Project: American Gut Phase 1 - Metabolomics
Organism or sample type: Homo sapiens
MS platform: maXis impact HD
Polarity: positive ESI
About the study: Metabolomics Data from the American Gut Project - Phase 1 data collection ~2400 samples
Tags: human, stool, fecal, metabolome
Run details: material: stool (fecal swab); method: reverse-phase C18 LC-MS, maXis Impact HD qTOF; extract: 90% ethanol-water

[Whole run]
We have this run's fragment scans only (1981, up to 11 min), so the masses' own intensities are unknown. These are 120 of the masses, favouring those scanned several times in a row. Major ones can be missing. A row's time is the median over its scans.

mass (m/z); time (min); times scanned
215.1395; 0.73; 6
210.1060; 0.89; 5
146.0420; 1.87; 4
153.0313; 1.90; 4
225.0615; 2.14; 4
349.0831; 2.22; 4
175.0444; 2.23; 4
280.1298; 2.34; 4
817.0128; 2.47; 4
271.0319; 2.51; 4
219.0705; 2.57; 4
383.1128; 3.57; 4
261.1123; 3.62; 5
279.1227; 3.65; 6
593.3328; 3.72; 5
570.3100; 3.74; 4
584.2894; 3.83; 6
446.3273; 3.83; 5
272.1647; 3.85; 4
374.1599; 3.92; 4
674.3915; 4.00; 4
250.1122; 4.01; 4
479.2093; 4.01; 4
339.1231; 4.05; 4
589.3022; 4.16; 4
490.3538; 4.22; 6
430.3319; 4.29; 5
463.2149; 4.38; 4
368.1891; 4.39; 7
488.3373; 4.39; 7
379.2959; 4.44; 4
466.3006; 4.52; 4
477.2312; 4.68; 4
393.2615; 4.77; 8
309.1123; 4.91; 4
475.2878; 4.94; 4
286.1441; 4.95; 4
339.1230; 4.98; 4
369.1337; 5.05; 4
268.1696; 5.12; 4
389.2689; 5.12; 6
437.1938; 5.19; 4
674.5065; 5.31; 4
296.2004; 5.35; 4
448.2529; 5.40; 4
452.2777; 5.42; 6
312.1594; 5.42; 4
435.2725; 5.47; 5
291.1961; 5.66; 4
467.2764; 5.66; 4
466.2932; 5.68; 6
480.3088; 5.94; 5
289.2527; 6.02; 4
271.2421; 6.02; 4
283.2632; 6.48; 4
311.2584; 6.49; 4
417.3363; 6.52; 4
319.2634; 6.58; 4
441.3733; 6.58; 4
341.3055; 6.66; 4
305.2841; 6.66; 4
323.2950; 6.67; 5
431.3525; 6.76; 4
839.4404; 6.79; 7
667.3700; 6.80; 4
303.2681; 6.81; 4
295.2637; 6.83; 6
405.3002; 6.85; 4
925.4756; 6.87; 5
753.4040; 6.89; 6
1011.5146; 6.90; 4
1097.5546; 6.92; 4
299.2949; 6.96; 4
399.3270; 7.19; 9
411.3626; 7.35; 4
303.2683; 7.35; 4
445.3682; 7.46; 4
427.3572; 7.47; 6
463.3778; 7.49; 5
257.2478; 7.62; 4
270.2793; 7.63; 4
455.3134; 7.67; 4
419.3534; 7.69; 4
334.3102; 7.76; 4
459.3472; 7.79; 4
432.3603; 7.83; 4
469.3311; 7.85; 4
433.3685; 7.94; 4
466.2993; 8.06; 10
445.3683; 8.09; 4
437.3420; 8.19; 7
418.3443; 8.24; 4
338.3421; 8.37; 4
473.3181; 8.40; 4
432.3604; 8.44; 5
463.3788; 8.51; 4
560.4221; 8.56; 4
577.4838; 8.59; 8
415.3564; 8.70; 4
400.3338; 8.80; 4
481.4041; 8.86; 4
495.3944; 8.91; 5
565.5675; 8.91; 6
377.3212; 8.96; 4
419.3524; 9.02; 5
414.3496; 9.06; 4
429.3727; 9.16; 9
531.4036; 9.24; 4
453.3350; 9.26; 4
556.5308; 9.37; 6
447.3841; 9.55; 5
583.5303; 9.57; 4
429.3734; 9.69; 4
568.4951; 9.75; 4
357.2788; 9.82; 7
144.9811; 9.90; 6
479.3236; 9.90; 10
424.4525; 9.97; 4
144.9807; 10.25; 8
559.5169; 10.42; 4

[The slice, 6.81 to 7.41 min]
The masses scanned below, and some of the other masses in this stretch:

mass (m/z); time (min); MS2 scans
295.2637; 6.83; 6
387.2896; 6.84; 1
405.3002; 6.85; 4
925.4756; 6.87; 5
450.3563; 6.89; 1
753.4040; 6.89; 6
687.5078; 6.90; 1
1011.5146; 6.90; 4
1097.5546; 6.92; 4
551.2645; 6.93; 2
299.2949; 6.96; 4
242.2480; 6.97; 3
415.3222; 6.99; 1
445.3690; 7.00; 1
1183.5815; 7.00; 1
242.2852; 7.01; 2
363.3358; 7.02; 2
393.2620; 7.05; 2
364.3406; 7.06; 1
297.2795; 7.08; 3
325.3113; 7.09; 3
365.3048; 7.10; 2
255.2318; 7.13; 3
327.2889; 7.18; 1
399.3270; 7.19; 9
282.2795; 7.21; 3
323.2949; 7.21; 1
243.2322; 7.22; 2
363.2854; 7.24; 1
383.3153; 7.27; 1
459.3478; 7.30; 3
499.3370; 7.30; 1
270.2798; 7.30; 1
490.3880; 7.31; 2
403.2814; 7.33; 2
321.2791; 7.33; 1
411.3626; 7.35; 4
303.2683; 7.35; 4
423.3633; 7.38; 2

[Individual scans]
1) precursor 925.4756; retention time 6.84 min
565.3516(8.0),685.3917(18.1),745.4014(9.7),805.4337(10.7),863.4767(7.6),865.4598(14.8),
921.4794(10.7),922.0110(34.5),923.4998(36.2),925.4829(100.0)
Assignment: Ion formula probably C45H74NaO18+.

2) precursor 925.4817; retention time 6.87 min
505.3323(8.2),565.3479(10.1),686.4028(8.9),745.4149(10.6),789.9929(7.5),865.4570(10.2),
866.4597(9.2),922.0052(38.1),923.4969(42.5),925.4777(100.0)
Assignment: Ion formula probably C45H74NaO18+. This scan alone may not settle the call.

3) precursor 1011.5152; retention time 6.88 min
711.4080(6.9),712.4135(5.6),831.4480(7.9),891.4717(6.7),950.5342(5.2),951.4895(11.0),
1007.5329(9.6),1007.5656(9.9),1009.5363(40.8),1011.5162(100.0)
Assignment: Ion formula probably C49H80NaO20+. This scan alone may not settle the call.

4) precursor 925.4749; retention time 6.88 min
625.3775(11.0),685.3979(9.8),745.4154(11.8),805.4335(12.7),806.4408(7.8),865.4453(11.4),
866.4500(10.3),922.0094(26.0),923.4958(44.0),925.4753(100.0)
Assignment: Ion formula probably C45H74NaO18+. This scan alone may not settle the call.

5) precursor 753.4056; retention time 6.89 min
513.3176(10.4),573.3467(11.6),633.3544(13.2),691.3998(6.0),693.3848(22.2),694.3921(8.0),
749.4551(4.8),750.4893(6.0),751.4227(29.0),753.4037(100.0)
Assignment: Neutral losses: C2H4O2 to 693.3848.

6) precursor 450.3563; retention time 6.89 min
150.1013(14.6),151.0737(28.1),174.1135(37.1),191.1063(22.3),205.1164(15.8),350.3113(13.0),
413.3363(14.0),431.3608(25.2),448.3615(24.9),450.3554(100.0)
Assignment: Small ions: 174.1135 C8H16NO3+.

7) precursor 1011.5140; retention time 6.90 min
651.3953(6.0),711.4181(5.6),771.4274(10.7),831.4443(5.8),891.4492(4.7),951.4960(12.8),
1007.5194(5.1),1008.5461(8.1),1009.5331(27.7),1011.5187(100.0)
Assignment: Ion formula probably C49H80NaO20+. Confidence 0.84.

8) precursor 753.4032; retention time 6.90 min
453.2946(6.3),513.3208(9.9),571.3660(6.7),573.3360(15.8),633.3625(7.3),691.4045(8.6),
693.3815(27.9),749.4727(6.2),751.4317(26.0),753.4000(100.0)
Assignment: Neutral losses: C2H4O2 to 693.3815.

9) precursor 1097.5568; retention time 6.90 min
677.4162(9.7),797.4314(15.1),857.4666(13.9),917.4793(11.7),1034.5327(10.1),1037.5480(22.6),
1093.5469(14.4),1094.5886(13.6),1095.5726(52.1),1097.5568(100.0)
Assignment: Ion formula probably C53H86NaO22+. This scan alone may not settle the call.

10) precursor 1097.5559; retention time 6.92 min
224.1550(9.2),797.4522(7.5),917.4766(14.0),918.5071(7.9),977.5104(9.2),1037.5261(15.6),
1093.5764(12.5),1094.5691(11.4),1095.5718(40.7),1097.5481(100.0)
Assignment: Ion formula probably C53H86NaO22+. This scan alone may not settle the call. Confidence 0.68.
Peaks: 1037.5261 C51H82NaO20+ (C2H4O2 lost); 1097.5481 precursor

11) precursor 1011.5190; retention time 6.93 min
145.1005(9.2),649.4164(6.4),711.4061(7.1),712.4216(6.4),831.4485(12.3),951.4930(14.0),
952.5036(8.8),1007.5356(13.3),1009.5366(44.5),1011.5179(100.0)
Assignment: Ion formula probably C49H80NaO20+. This scan alone may not settle the call. Confidence 0.82.
Peaks: 145.1005 C11H13+; 831.4485 C43H68NaO14+; 951.4930 C47H76NaO18+ (C2H4O2 lost); 1011.5179 precursor

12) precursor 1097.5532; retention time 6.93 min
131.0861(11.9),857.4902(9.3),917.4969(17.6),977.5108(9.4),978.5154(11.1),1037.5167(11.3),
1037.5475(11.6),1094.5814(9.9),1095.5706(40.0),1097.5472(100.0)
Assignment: Ion formula probably C53H86NaO22+. This scan alone may not settle the call. Confidence 0.69.
Peaks: 131.0861 C10H11+; 1097.5472 precursor

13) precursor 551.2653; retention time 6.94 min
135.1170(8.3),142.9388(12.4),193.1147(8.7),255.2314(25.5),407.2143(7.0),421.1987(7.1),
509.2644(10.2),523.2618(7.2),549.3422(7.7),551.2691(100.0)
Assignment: Small ions: 135.1170 C10H15+.

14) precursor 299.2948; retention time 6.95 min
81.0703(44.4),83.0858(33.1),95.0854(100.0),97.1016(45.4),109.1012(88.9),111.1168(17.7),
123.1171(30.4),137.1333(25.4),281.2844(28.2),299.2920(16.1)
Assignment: The ion is C19H39O2+. Confidence 1.00.
Peaks: 81.0703 C6H9+; 83.0858 C6H11+; 95.0854 C7H11+; 97.1016 C7H13+; 109.1012 C8H13+; 111.1168 C8H15+; 123.1171 C9H15+; 137.1333 C10H17+; 281.2844 C19H37O+ (H2O lost); 299.2920 precursor

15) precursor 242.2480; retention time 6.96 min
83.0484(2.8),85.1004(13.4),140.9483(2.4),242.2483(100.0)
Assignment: Ion formula probably C15H32NO+. Confidence 0.52.
Peaks: 83.0484 C5H7O+; 85.1004 C6H13+; 242.2483 precursor

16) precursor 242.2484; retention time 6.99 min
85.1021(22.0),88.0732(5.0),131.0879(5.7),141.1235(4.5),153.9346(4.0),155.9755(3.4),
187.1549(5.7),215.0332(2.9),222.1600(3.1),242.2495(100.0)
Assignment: Ion formula probably C15H32NO+.

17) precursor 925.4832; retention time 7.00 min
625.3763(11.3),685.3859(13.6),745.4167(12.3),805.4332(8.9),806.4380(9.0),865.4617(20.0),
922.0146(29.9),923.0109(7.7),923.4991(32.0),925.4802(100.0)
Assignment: Ion formula probably C45H74NaO18+. This scan alone may not settle the call.

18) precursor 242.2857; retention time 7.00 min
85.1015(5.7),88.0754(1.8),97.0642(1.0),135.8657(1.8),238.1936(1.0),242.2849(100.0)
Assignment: Ion formula probably C16H36N+. This scan alone may not settle the call. Confidence 0.83.
Peaks: 85.1015 C6H13+; 242.2849 precursor

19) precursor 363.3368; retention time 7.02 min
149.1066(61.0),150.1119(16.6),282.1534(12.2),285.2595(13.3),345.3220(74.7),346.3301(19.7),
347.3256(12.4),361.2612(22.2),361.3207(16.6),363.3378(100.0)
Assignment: Small ions: 149.1066 C9H13N2+.

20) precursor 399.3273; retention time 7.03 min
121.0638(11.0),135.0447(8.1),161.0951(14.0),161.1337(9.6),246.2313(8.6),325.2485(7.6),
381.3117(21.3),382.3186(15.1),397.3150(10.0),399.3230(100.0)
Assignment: No annotation.

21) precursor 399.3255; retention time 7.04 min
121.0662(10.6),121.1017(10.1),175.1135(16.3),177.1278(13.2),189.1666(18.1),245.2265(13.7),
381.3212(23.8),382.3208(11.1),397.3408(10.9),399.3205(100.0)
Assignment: Small ions: 121.1017 C9H13+.

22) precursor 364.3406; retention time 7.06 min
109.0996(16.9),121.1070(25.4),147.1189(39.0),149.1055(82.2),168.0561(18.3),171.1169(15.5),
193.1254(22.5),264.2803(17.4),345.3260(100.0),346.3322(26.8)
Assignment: No annotation.

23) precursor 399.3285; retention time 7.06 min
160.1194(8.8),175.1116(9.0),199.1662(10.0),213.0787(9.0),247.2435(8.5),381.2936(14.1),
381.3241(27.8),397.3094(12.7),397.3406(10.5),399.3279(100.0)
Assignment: Not annotated.

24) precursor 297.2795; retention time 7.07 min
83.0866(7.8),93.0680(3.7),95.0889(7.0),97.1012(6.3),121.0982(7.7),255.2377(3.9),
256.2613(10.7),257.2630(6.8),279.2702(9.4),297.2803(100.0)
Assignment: The ion is C19H37O2+. This scan alone may not settle the call.

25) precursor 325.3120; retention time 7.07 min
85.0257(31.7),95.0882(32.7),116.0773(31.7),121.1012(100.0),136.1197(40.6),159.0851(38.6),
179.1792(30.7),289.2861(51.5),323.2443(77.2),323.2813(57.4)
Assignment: Ion formula probably C21H41O2+. This scan alone may not settle the call. Much of the strong signal is not assigned to this ion.

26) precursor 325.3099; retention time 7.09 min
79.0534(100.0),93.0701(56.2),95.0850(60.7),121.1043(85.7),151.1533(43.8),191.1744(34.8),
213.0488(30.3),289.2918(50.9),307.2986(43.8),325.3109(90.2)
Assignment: The ion is C21H41O2+.

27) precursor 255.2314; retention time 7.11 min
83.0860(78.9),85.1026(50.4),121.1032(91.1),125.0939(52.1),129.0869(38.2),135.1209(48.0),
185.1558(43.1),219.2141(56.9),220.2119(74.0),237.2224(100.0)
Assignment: The ion is C16H31O2+. Much of the strong signal is not assigned to this ion.

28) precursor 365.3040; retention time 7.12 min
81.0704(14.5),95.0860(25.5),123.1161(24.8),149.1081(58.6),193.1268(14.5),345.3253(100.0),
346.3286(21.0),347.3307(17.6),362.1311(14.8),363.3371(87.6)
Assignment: The ion is C23H41O3+. This scan alone may not settle the call. Much of the strong signal is not assigned to this ion.

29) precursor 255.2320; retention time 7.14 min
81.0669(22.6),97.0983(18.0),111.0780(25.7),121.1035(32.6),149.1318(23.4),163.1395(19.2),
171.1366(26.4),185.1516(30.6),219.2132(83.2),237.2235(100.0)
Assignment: The ion is C16H31O2+. Much of the strong signal is not assigned to this ion.

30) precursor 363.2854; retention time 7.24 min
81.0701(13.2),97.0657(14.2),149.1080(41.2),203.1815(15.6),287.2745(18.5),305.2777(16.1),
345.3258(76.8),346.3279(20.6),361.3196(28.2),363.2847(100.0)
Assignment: Small ions: 97.0657 C6H9O+, 81.0701 C6H9+.

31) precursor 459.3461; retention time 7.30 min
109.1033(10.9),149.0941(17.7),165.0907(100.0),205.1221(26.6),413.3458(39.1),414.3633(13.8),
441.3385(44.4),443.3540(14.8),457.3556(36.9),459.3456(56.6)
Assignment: The ion is C29H47O4+. Confidence 0.97.
Peaks: 165.0907 C10H13O2+; 205.1221 C13H17O2+; 441.3385 C29H45O3+ (H2O lost); 459.3456 precursor

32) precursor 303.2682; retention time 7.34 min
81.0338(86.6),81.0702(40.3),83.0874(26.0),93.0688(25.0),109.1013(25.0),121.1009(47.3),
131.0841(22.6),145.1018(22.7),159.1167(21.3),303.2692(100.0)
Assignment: The ion is C21H35O+. Confidence 1.00.
Peaks: 81.0338 C5H5O+; 81.0702 C6H9+; 109.1013 C8H13+; 121.1009 C9H13+; 145.1018 C11H13+; 159.1167 C12H15+; 303.2692 precursor

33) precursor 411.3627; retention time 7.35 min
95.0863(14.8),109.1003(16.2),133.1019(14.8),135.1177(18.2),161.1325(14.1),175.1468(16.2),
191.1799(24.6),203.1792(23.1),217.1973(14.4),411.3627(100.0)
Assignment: The ion is C29H47O+. Confidence 1.00.
Peaks: 95.0863 C7H11+; 109.1003 C8H13+; 133.1019 C10H13+; 135.1177 C10H15+; 161.1325 C12H17+; 191.1799 C14H23+; 203.1792 C15H23+; 411.3627 precursor

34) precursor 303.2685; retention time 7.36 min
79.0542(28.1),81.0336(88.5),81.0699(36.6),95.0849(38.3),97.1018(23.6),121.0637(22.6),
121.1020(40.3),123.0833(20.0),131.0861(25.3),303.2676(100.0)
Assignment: The ion is C21H35O+. Confidence 1.00.
Peaks: 79.0542 C6H7+; 81.0336 C5H5O+; 81.0699 C6H9+; 95.0849 C7H11+; 97.1018 C7H13+; 121.1020 C9H13+; 131.0861 C10H11+; 303.2676 precursor
Candidates for C21H34O [M+H]+, with the chance of each: 2-[(8Z,11Z)-heptadeca-8,11-dienyl]furan, CCCCCC=CCC=CCCCCCCCc1ccco1: 0.11; not listed: 0.89

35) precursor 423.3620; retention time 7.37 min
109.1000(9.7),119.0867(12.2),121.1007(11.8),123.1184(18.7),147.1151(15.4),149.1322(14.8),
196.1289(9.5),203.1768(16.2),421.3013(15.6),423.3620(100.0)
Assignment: Small ions: 149.1322 C11H17+, 121.1007 C9H13+.

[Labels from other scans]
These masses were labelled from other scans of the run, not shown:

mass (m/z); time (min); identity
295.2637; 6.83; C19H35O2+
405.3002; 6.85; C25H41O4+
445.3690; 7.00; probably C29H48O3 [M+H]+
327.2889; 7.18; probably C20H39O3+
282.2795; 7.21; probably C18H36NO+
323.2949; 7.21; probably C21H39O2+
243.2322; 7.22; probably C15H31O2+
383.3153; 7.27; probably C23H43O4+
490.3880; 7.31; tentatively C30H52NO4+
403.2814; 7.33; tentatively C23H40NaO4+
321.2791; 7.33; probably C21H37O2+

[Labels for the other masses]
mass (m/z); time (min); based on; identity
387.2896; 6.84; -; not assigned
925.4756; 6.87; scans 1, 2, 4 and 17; tentatively C45H74NaO18+
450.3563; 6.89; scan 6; not assigned
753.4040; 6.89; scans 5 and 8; not assigned
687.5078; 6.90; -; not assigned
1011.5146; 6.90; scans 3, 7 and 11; tentatively C49H80NaO20+
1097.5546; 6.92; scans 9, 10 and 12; tentatively C53H86NaO22+
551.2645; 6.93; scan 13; not assigned
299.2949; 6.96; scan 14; C19H39O2+
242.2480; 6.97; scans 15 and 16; tentatively C15H32NO+
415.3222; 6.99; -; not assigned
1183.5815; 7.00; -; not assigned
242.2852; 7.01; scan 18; tentatively C16H36N+
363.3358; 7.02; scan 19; not assigned
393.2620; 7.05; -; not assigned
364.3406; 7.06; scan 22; not assigned
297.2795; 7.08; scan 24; probably C19H37O2+
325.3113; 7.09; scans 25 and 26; tentatively C21H41O2+ (the spectrum may be mixed)
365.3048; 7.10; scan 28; probably C23H41O3+ (the spectrum may be mixed)
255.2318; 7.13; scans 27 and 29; probably C16H31O2+ (the spectrum may be mixed)
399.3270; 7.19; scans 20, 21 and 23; not assigned
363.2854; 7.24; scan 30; not assigned
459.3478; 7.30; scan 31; C29H47O4+
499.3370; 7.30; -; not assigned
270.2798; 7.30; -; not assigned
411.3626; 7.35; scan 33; C29H47O+
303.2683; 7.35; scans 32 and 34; C21H35O+
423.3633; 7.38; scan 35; not assigned